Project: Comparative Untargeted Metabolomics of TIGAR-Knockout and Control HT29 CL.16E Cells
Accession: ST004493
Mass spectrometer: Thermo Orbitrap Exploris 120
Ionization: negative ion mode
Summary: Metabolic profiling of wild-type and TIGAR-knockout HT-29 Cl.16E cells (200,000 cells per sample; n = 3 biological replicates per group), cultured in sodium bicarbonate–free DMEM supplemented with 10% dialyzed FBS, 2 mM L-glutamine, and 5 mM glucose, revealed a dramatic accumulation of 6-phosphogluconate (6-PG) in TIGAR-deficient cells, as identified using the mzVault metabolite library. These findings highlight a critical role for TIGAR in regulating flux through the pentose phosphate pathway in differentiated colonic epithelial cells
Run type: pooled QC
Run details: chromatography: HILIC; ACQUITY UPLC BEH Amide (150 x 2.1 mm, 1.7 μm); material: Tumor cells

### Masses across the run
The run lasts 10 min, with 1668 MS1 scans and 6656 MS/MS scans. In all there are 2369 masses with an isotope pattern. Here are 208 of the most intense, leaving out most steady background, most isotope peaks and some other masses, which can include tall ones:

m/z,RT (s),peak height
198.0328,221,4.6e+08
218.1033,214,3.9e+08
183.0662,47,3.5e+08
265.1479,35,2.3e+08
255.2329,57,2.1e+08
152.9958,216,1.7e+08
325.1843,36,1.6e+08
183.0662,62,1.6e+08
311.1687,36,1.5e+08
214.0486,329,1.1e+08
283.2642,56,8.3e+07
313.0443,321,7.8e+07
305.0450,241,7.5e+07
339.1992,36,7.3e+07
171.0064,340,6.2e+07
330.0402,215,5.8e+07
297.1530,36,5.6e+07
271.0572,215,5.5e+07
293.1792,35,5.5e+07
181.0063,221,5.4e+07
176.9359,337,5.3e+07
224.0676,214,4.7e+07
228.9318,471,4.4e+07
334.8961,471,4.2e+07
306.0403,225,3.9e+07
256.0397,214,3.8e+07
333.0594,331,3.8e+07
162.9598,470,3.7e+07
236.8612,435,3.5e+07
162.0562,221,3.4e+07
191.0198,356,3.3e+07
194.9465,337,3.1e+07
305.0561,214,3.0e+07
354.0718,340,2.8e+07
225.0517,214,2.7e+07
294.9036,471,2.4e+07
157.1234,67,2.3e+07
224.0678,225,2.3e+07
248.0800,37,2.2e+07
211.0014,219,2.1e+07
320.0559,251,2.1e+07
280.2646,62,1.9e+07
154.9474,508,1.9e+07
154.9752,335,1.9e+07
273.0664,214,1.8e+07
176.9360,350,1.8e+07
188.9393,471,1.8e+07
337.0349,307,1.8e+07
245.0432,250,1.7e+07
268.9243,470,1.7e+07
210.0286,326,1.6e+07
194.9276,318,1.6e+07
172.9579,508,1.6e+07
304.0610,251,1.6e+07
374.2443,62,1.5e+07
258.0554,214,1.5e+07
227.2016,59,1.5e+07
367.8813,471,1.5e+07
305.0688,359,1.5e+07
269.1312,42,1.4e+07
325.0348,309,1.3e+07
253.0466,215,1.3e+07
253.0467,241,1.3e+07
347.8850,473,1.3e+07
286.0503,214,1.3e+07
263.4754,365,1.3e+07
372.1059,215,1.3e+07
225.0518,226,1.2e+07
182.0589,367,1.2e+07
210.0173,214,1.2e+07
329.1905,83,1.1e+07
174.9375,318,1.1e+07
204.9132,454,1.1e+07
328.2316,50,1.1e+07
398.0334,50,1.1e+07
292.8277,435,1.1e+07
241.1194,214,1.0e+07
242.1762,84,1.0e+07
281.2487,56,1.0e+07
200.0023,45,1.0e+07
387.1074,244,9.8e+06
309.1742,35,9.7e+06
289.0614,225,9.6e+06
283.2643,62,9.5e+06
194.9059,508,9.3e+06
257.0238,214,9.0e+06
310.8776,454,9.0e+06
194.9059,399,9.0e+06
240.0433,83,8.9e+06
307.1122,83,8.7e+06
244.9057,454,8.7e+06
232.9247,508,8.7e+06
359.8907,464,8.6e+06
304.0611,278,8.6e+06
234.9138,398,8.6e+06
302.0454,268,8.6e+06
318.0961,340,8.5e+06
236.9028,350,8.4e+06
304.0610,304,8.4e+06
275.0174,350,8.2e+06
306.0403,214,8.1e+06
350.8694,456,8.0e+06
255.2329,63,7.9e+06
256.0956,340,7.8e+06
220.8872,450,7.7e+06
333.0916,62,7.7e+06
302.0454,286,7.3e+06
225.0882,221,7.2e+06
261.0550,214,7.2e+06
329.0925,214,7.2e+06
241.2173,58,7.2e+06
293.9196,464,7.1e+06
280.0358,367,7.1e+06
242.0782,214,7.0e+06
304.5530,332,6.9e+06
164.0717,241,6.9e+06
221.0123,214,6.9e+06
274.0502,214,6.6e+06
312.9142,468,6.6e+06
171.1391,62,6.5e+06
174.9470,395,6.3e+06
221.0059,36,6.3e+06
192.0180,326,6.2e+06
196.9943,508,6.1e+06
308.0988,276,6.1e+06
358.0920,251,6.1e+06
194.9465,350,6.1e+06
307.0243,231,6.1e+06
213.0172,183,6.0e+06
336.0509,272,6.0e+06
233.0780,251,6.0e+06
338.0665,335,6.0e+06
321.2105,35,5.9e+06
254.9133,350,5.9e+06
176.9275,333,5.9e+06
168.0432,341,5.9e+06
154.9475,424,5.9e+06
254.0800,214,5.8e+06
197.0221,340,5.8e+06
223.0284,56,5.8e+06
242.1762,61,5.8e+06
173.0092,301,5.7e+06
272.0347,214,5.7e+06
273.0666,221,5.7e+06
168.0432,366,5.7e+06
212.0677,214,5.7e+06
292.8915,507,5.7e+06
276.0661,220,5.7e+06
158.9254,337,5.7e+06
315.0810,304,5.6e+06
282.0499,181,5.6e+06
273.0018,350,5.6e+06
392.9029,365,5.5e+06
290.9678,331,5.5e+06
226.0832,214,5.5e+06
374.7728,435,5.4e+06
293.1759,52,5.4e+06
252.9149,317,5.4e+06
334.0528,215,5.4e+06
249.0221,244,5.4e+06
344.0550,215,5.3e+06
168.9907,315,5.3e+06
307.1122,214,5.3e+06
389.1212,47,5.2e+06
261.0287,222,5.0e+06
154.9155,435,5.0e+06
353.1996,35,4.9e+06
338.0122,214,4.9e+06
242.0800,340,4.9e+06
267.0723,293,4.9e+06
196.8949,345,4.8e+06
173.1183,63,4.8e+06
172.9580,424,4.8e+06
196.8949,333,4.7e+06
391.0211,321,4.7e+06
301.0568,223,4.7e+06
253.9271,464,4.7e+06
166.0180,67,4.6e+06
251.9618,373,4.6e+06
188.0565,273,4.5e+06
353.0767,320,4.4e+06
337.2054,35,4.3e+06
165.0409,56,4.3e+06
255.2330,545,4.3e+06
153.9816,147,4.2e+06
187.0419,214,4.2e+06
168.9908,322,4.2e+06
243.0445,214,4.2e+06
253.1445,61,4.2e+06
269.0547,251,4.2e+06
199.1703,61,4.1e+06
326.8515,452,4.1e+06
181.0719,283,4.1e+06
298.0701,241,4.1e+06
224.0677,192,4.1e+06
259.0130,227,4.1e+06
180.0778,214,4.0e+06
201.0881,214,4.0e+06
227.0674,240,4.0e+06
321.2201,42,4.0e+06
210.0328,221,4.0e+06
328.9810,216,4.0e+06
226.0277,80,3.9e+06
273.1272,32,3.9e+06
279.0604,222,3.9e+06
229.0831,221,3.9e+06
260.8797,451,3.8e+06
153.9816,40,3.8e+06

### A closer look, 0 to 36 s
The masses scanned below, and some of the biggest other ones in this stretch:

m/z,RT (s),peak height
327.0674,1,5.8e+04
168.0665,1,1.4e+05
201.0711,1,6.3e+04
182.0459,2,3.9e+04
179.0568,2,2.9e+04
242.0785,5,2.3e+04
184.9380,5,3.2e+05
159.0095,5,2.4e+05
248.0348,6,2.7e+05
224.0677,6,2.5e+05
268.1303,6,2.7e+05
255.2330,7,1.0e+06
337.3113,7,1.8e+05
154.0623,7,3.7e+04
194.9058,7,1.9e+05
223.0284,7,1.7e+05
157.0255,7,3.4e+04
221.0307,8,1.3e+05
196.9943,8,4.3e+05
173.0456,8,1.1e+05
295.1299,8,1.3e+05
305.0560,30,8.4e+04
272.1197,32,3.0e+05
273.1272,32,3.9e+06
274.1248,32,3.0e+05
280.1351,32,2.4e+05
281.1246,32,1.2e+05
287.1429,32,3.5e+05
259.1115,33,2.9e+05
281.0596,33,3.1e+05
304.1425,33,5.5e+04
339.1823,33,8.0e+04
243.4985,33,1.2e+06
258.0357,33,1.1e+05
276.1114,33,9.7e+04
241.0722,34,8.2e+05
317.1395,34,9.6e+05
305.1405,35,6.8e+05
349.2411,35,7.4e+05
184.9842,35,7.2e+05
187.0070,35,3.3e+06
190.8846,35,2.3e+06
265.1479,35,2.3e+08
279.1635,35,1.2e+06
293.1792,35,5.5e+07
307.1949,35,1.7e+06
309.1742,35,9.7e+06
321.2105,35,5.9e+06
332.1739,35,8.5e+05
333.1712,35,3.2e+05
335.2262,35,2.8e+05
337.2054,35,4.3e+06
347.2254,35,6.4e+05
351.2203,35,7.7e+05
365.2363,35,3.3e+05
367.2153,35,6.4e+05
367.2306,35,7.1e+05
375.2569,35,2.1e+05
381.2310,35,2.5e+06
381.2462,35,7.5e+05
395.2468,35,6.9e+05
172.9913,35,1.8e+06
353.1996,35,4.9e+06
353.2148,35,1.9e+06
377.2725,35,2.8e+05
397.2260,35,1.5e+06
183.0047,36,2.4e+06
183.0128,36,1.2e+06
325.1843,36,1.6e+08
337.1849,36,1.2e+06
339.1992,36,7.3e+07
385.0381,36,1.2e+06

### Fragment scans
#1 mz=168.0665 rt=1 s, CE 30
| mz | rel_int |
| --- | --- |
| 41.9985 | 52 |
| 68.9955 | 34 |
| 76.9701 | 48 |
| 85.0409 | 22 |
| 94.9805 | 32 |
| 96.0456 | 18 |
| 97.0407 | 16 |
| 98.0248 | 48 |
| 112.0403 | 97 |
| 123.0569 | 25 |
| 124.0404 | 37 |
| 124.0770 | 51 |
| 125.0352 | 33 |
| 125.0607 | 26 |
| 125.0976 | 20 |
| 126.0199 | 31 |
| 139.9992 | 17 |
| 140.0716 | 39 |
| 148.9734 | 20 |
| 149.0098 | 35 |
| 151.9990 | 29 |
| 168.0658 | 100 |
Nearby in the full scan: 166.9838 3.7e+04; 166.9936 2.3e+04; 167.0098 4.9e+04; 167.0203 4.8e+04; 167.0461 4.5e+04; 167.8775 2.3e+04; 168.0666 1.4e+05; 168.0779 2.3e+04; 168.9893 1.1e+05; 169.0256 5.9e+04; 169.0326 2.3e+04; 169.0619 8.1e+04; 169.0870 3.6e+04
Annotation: Tentative composition C8H10NO3-.
Peak formulas, by exact mass: m/z 41.9985 CNO- (C7H10O2 lost); m/z 96.0456 C5H6NO- (C3H4O2 lost); m/z 98.0248 C4H4NO2- (C4H6O lost); m/z 112.0403 C5H6NO2- (C3H4O lost); m/z 124.0404 C6H6NO2- (C2H4O lost); m/z 124.0770 C7H10NO- (CO2 lost); m/z 125.0607 C7H9O2- (HNCO lost); m/z 126.0199 C5H4NO3- (C3H6 lost); m/z 140.0716 C7H10NO2- (CO lost); m/z 168.0658 C8H10NO3- precursor

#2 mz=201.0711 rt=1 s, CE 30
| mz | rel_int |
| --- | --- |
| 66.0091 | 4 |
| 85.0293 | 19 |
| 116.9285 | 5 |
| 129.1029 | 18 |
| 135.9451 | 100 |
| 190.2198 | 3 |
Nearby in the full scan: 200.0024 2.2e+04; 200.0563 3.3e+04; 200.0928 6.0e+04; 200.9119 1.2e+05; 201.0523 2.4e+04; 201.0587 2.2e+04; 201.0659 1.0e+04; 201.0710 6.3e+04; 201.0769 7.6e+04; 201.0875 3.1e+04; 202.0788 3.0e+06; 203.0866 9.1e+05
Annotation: By mass alone: 129.1029 C6H13N2O-, 85.0293 C4H5O2-. Formula: undetermined. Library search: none. The spectrum may be mixed.

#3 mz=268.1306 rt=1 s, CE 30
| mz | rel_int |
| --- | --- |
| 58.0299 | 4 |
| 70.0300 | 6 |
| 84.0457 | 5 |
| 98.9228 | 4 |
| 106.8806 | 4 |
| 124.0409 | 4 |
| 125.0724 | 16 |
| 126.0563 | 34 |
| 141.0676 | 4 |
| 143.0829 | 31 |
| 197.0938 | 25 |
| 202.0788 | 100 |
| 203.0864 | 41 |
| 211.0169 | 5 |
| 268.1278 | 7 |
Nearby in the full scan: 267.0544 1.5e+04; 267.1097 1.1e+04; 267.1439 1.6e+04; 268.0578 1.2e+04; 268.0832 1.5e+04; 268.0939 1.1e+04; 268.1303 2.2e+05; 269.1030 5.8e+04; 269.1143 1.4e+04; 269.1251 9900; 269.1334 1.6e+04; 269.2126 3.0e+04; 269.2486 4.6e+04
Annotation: By mass alone: 143.0829 C6H11N2O2-, 126.0563 C6H8NO2-, 125.0724 C6H9N2O-, 84.0457 C4H6NO-, 70.0300 C3H4NO-. Formula: undetermined. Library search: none.

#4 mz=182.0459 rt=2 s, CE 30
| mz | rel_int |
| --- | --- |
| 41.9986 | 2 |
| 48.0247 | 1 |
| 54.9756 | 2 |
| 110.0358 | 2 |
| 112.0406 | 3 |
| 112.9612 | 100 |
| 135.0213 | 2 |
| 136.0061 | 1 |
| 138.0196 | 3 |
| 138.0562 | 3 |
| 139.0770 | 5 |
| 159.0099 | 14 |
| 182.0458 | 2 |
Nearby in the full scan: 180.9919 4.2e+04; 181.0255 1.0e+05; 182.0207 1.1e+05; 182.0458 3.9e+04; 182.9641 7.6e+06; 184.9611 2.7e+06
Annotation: Tentative composition C8H8NO4-. Another ion of the same compound would help confirm this. Much of the strong signal is not assigned to this ion. The spectrum may be mixed.

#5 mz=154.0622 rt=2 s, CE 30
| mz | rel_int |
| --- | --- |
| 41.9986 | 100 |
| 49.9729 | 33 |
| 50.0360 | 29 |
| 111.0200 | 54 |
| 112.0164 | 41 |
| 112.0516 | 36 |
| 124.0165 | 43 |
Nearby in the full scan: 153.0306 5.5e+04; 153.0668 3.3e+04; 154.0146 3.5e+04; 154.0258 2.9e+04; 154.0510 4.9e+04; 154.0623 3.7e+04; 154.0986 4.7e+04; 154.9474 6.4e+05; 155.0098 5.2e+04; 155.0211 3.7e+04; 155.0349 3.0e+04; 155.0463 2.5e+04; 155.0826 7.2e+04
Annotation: The ion is C6H8N3O2-. A better scan would help confirm this. The spectrum may be mixed.
Peak formulas, by exact mass: m/z 41.9986 CNO- (C5H8N2O lost); m/z 111.0200 C4H3N2O2- (C2H5N lost); m/z 112.0516 C4H6N3O- (C2H2O lost)

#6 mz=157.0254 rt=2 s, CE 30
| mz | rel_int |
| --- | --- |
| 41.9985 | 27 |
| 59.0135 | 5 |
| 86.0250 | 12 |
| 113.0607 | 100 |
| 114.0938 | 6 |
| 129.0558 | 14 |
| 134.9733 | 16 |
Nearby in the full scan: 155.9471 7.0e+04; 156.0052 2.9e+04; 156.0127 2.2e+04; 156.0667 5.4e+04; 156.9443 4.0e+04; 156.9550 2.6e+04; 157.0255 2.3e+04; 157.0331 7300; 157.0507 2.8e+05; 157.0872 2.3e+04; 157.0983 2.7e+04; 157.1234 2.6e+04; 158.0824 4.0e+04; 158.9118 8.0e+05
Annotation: By mass alone: 86.0250 C3H4NO2-, 59.0135 C2H3O2-. Formula: undetermined. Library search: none. The spectrum may be mixed.

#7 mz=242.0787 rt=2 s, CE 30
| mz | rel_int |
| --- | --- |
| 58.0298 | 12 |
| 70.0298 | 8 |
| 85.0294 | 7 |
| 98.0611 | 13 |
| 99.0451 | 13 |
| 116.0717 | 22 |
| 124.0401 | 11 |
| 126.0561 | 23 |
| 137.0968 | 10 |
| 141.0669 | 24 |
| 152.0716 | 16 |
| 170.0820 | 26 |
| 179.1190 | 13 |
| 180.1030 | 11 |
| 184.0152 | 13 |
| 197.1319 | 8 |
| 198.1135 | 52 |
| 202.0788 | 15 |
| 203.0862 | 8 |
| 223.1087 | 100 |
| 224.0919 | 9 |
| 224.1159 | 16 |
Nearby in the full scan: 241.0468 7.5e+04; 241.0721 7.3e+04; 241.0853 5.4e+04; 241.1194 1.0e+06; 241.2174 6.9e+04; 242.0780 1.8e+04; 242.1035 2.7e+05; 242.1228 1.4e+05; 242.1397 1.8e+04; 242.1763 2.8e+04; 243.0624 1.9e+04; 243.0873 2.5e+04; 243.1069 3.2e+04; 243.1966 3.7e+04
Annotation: By mass alone: 170.0820 C8H12NO3-, 152.0716 C8H10NO2-, 141.0669 C6H9N2O2-, 126.0561 C6H8NO2-, 124.0401 C6H6NO2-, 116.0717 C5H10NO2-, 99.0451 C5H7O2-, 98.0611 C5H8NO-, 85.0294 C4H5O2-, 70.0298 C3H4NO-, 58.0298 C2H4NO-. Formula: undetermined. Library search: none. The spectrum may be mixed.

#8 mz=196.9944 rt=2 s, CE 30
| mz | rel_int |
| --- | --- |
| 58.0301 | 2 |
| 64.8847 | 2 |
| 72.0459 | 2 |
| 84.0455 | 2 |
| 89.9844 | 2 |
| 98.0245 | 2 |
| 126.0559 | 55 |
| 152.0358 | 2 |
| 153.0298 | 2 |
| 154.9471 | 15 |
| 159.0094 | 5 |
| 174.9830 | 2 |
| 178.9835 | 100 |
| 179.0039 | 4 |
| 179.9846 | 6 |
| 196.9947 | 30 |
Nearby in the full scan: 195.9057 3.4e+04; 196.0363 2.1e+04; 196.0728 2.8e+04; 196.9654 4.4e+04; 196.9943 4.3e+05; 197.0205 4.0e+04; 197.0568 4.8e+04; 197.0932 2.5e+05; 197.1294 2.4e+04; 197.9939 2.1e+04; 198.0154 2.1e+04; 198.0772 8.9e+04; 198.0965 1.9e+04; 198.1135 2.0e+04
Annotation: Losses from the precursor: H2O to 178.9835. Formula: undetermined. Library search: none. The spectrum may be mixed.

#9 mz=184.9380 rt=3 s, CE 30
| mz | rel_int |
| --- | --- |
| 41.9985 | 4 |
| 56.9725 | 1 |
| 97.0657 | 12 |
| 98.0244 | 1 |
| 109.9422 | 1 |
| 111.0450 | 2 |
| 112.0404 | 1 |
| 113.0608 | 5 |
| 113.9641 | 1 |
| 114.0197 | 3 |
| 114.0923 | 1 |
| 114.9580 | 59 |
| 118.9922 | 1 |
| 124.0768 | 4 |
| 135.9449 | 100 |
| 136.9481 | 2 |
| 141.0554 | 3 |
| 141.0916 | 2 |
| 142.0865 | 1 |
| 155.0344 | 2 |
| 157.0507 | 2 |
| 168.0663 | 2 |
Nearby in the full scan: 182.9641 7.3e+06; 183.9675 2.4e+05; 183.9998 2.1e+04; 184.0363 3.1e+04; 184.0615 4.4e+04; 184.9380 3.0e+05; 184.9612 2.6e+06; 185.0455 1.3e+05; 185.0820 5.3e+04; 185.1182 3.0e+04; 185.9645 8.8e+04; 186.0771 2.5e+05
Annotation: Formula: undetermined. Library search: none. The spectrum may be mixed.

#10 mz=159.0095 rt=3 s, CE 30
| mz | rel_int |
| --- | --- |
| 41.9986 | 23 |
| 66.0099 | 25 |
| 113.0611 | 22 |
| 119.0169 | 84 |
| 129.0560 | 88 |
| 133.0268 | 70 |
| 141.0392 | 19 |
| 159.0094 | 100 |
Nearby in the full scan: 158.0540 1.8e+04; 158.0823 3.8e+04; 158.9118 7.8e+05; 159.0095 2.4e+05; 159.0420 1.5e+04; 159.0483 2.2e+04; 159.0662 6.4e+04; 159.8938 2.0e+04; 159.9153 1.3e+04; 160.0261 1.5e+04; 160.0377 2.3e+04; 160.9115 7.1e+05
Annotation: Formula: undetermined. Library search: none. The spectrum may be mixed.

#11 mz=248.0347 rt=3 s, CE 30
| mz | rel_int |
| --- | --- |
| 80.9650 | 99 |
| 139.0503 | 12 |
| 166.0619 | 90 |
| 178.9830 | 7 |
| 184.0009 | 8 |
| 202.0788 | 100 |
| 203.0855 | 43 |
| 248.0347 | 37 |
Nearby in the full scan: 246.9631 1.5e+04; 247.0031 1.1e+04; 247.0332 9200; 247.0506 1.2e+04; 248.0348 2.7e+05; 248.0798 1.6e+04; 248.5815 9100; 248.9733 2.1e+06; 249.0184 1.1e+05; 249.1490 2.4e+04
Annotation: Tentative composition C7H10N3O5S-.
Peak formulas, by exact mass: m/z 80.9650 HO3S- (C7H9N3O2 lost); m/z 139.0503 C6H7N2O2- (CH3NO3S lost); m/z 166.0619 C7H8N3O2- (H2O3S lost); m/z 248.0347 C7H10N3O5S- precursor

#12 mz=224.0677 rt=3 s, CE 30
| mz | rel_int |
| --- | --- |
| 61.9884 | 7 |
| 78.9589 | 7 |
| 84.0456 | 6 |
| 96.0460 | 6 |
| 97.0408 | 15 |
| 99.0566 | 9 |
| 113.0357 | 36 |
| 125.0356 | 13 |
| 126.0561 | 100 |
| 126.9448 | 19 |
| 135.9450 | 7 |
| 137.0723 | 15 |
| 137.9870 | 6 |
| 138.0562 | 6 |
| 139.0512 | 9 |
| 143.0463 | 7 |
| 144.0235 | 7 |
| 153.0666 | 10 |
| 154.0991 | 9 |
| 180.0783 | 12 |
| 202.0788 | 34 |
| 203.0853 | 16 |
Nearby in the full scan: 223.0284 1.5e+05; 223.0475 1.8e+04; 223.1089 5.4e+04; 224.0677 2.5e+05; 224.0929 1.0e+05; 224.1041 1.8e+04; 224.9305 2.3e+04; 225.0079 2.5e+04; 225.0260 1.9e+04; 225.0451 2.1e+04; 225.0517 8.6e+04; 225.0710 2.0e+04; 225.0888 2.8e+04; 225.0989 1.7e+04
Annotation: Tentative composition C9H10N3O4-.
Peak formulas, by exact mass: m/z 84.0456 C4H6NO- (C5H4N2O3 lost); m/z 96.0460 C5H6NO- (C4H4N2O3 lost); m/z 97.0408 C4H5N2O- (C5H5NO3 lost); m/z 99.0566 C4H7N2O- (C5H3NO3 lost); m/z 113.0357 C4H5N2O2- (C5H5NO2 lost); m/z 125.0356 C5H5N2O2- (C4H5NO2 lost); m/z 126.0561 C6H8NO2- (C3H2N2O2 lost); m/z 137.0723 C7H9N2O- (C2HNO3 lost); m/z 138.0562 C7H8NO2- (C2H2N2O2 lost); m/z 139.0512 C6H7N2O2- (C3H3NO2 lost); m/z 143.0463 C5H7N2O3- (C4H3NO lost); m/z 153.0666 C7H9N2O2- (C2HNO2 lost); m/z 180.0783 C8H10N3O2- (CO2 lost)

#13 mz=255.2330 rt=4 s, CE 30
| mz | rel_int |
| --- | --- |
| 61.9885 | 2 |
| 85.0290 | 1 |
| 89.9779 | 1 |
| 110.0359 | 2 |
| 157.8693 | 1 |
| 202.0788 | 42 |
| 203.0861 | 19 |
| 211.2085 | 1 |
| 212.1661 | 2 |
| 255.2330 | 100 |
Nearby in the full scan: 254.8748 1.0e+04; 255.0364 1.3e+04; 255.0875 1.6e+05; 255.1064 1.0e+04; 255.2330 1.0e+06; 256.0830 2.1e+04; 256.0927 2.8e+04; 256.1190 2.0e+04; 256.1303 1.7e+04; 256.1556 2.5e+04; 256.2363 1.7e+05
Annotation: Likely formula C16H32O2 ([M-H]-, ion C16H31O2-).

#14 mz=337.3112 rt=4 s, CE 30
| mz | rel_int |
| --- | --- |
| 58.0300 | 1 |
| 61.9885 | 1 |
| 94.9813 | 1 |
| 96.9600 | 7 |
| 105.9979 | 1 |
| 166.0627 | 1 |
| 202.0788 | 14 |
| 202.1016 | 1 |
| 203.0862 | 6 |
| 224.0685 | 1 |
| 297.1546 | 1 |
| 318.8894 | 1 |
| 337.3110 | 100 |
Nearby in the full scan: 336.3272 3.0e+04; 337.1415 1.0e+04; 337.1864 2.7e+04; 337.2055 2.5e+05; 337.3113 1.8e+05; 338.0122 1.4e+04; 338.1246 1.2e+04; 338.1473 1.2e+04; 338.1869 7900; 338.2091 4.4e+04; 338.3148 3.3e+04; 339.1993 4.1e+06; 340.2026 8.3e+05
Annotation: The ion is C22H41O2-. The spectrum may be mixed.

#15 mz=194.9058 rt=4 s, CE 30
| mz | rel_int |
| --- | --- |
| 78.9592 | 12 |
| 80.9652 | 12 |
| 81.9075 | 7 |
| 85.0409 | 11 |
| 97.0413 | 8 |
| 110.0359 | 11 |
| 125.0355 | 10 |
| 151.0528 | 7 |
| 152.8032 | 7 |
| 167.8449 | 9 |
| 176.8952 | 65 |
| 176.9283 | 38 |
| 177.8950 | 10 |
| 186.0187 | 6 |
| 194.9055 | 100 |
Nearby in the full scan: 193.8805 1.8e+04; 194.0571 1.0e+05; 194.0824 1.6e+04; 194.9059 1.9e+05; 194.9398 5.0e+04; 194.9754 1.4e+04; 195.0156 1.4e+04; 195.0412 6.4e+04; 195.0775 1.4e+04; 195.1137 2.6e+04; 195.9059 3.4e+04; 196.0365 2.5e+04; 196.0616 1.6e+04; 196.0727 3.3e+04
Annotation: Reads as inorganic or metal-containing ion. The spectrum may be mixed.

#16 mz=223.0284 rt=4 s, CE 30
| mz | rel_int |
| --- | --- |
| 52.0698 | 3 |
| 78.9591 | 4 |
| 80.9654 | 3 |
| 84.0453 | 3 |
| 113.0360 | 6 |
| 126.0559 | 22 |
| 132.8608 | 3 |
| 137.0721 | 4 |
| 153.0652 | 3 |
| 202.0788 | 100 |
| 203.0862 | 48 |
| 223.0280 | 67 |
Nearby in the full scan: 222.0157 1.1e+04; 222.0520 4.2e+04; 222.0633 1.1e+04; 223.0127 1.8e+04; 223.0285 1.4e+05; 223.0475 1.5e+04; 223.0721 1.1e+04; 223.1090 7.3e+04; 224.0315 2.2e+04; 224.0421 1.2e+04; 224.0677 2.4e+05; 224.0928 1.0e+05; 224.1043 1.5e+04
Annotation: Formula: undetermined. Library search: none. The spectrum may be mixed.

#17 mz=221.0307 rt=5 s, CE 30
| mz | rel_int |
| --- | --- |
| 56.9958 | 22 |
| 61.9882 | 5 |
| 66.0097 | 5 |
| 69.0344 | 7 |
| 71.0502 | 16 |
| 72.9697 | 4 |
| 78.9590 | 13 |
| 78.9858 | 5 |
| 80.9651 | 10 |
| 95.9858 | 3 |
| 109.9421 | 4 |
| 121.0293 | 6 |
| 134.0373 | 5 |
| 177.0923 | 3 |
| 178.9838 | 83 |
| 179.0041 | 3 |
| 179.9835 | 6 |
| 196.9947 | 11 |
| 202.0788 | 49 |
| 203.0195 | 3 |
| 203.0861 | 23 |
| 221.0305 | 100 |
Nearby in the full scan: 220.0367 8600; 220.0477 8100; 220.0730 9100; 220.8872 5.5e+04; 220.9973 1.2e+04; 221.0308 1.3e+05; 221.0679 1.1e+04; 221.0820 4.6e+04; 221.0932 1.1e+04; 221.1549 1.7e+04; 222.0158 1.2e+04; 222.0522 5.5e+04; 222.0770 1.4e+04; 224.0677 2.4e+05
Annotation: Losses from the precursor: C3H6 to 178.9838. Formula: undetermined. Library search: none. The spectrum may be mixed.

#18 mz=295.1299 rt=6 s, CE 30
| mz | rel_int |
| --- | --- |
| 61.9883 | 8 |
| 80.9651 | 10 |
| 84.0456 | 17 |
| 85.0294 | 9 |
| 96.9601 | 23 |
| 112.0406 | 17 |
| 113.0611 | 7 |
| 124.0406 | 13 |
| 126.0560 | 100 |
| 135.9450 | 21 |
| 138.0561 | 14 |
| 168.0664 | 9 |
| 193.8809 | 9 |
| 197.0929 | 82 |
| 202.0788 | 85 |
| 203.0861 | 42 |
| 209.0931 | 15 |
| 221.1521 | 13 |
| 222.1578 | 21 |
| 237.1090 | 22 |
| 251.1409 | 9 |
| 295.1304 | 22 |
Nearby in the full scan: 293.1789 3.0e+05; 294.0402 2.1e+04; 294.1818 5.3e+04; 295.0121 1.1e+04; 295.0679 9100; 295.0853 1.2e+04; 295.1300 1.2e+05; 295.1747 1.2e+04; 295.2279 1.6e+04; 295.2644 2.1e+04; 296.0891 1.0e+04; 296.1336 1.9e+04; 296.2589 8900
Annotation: By mass alone: 168.0664 C8H10NO3-, 138.0561 C7H8NO2-, 126.0560 C6H8NO2-, 124.0406 C6H6NO2-, 113.0611 C6H9O2-, 112.0406 C5H6NO2-, 85.0294 C4H5O2-, 84.0456 C4H6NO-. Formula: undetermined. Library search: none.

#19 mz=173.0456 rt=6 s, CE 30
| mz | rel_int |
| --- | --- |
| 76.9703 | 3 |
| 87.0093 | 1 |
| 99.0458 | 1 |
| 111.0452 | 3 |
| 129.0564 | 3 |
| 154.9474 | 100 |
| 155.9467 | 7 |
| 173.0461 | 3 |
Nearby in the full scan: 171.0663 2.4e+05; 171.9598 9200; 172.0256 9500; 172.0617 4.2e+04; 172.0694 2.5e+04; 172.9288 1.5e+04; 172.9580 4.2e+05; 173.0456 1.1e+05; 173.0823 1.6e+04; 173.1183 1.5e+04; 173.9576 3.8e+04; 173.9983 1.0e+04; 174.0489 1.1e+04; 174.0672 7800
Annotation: Tentative composition C7H9O5-. Much of the strong signal is not assigned to this ion. The spectrum may be mixed.

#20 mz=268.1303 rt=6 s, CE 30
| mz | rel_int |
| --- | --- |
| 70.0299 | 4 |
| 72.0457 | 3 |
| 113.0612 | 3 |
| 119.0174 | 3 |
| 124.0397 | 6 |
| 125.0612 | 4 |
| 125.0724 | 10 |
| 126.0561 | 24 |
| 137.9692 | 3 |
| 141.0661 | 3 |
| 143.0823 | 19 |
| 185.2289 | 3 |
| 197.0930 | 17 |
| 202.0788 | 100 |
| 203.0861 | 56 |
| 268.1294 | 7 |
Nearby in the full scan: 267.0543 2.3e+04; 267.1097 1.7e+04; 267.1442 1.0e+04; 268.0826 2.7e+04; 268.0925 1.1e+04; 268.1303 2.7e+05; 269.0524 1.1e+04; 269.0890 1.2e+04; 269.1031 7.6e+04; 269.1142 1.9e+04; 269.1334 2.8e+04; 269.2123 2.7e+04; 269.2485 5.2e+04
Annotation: By mass alone: 143.0823 C6H11N2O2-, 126.0561 C6H8NO2-, 125.0724 C6H9N2O-. Formula: undetermined. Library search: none.

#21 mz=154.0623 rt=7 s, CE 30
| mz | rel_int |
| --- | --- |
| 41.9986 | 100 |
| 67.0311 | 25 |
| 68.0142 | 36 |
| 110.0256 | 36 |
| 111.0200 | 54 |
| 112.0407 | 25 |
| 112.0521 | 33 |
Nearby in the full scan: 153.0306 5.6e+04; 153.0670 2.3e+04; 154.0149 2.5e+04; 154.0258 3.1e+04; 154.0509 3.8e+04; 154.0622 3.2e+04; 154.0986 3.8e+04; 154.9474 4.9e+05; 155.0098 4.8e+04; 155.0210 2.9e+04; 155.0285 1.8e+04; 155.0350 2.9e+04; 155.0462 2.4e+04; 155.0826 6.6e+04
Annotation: The ion is C6H8N3O2-.
Peak formulas, by exact mass: m/z 41.9986 CNO- (C5H8N2O lost); m/z 67.0311 C3H3N2- (C3H5NO2 lost); m/z 68.0142 C3H2NO- (C3H6N2O lost); m/z 110.0256 C5H4NO2- (CH4N2 lost); m/z 111.0200 C4H3N2O2- (C2H5N lost); m/z 112.0407 C5H6NO2- (CH2N2 lost); m/z 112.0521 C4H6N3O- (C2H2O lost)

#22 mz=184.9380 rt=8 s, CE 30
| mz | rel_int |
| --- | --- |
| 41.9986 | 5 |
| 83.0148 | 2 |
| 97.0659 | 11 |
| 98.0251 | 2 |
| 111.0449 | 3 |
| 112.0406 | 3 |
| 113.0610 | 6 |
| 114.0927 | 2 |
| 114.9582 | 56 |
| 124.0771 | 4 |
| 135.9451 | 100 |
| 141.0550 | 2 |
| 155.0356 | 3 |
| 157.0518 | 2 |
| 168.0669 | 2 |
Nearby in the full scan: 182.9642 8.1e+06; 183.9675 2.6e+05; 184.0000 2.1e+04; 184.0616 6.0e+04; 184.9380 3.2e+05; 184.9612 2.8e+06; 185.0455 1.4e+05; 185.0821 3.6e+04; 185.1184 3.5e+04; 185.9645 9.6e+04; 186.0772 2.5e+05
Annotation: Formula: undetermined. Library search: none. The spectrum may be mixed.

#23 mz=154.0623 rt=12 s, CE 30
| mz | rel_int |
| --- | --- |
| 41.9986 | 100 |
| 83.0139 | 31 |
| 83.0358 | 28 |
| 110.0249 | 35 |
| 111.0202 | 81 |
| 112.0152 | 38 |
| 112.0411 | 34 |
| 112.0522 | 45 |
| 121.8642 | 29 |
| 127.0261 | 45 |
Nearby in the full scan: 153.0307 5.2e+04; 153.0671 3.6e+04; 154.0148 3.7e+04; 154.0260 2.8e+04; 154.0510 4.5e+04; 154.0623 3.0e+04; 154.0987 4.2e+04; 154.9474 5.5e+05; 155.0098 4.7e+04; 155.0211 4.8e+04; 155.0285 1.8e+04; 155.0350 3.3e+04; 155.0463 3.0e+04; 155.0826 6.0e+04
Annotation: The ion is C6H8N3O2-.
Peak formulas, by exact mass: m/z 41.9986 CNO- (C5H8N2O lost); m/z 83.0139 C4H3O2- (C2H5N3 lost); m/z 110.0249 C5H4NO2- (CH4N2 lost); m/z 111.0202 C4H3N2O2- (C2H5N lost); m/z 112.0152 C3H2N3O2- (C3H6 lost); m/z 112.0411 C5H6NO2- (CH2N2 lost); m/z 112.0522 C4H6N3O- (C2H2O lost)

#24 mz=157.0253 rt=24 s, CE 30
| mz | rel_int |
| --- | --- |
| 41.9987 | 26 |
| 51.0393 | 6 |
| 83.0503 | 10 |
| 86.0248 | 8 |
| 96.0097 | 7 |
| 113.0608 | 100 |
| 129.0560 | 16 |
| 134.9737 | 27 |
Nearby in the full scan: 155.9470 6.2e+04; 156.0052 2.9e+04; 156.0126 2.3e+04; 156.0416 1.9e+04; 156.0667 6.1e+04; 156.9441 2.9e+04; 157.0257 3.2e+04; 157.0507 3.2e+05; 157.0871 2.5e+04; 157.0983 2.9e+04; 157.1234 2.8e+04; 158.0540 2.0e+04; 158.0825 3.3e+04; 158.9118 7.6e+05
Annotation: The ion is C5H5N2O4-. Much of the strong signal is not assigned to this ion. The spectrum may be mixed.

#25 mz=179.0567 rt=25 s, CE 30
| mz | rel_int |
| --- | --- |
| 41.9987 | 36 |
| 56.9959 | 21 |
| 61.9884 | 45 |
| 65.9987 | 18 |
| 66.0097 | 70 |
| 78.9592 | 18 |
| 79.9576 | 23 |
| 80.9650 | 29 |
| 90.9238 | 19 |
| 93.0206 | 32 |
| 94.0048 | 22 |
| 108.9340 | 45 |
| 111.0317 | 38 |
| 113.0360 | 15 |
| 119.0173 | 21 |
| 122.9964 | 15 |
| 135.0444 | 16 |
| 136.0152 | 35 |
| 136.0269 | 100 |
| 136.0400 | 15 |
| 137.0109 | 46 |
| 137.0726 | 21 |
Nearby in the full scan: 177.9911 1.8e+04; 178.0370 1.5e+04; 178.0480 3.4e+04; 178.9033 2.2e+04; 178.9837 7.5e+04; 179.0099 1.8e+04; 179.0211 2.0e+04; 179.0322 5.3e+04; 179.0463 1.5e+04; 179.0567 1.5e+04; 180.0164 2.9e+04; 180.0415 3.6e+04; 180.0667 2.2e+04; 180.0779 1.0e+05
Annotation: By mass alone: 136.0400 C7H6NO2-, 113.0360 C4H5N2O2-. Formula: undetermined. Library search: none. The spectrum may be mixed.

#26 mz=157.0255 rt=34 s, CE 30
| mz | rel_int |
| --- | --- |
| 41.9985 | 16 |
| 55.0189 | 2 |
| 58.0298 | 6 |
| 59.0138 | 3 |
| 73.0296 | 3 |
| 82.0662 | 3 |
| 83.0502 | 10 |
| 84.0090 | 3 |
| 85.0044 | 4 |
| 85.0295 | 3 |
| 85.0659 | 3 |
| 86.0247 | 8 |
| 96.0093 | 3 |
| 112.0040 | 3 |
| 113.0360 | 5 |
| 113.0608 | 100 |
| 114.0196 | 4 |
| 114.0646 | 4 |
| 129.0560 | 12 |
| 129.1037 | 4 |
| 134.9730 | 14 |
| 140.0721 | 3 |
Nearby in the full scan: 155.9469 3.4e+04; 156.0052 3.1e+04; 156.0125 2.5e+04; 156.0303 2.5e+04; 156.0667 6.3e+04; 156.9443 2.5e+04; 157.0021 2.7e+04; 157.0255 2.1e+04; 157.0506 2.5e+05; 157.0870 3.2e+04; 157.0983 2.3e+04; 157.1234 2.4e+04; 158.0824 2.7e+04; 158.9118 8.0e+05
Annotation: The ion is C5H5N2O4-. Much of the strong signal is not assigned to this ion. The spectrum may be mixed.

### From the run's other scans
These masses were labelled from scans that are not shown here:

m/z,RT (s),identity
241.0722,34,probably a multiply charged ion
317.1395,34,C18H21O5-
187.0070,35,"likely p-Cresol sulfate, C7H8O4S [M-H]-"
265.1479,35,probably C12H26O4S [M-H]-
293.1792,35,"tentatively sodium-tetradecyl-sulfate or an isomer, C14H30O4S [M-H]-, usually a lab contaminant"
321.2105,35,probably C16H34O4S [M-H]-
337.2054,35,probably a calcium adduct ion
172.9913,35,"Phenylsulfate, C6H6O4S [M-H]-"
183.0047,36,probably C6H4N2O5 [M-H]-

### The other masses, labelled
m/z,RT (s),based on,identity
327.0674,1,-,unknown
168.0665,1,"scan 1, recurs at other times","tentatively C8H10NO3- (perhaps background, or a peak's tail)"
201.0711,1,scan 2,unknown
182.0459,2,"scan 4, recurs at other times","tentatively C8H8NO4- (the spectrum may be mixed) (perhaps background, or a peak's tail)"
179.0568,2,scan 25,unknown
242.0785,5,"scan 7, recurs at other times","unknown (perhaps background, or a peak's tail)"
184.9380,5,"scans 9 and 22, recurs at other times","unknown (perhaps background, or a peak's tail)"
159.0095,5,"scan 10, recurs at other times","unknown (perhaps background, or a peak's tail)"
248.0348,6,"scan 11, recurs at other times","tentatively C7H10N3O5S- (perhaps background, or a peak's tail)"
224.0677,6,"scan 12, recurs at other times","tentatively C9H10N3O4- (perhaps background, or a peak's tail)"
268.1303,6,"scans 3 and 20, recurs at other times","unknown (perhaps background, or a peak's tail)"
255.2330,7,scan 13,probably C16H32O2 [M-H]-
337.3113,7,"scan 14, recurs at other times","probably C22H41O2- (the spectrum may be mixed) (perhaps background, or a peak's tail)"
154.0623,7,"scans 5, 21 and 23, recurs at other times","probably C6H8N3O2- (the spectrum may be mixed) (perhaps background, or a peak's tail)"
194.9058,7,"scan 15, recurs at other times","probably an inorganic or metal-containing ion (perhaps background, or a peak's tail)"
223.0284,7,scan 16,unknown
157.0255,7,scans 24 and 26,probably C5H5N2O4- (the spectrum may be mixed)
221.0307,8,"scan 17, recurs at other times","unknown (perhaps background, or a peak's tail)"
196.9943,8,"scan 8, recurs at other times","unknown (perhaps background, or a peak's tail)"
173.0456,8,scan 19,tentatively C7H9O5- (the spectrum may be mixed)
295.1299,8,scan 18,unknown
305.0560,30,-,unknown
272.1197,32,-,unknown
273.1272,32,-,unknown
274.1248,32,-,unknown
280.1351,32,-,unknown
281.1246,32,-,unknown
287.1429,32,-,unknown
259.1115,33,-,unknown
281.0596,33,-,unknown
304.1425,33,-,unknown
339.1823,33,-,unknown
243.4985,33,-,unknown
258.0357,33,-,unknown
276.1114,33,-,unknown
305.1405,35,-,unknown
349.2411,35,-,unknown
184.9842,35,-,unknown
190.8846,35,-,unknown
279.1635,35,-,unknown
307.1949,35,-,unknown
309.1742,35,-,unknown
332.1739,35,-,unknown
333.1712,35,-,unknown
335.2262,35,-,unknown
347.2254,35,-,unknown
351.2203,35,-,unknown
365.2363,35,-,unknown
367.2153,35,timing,probably [M+HCOO]- of the molecule that gives 321.2105 (C16H34O4S)
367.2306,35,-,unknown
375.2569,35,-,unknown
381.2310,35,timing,probably [M+CH3COO]- of the molecule that gives 321.2105 (C16H34O4S)
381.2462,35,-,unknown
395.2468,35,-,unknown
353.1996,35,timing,"probably [M+CH3COO]- of the molecule that gives 293.1792 (tentatively sodium-tetradecyl-sulfate or an isomer), usually a lab contaminant"
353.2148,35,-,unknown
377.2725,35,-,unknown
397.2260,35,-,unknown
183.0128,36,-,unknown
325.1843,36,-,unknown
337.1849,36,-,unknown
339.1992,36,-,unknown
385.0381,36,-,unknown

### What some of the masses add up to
- At 35 s, 2 masses probably come from one molecule, tentatively sodium-tetradecyl-sulfate or an isomer (C14H30O4S), usually a lab contaminant: 293.1792 [M-H]- and 353.1996 [M+CH3COO]-.
- At 35 s, 3 masses probably come from one molecule, C16H34O4S: 321.2105 [M-H]-, 367.2153 [M+HCOO]- and 381.2310 [M+CH3COO]-.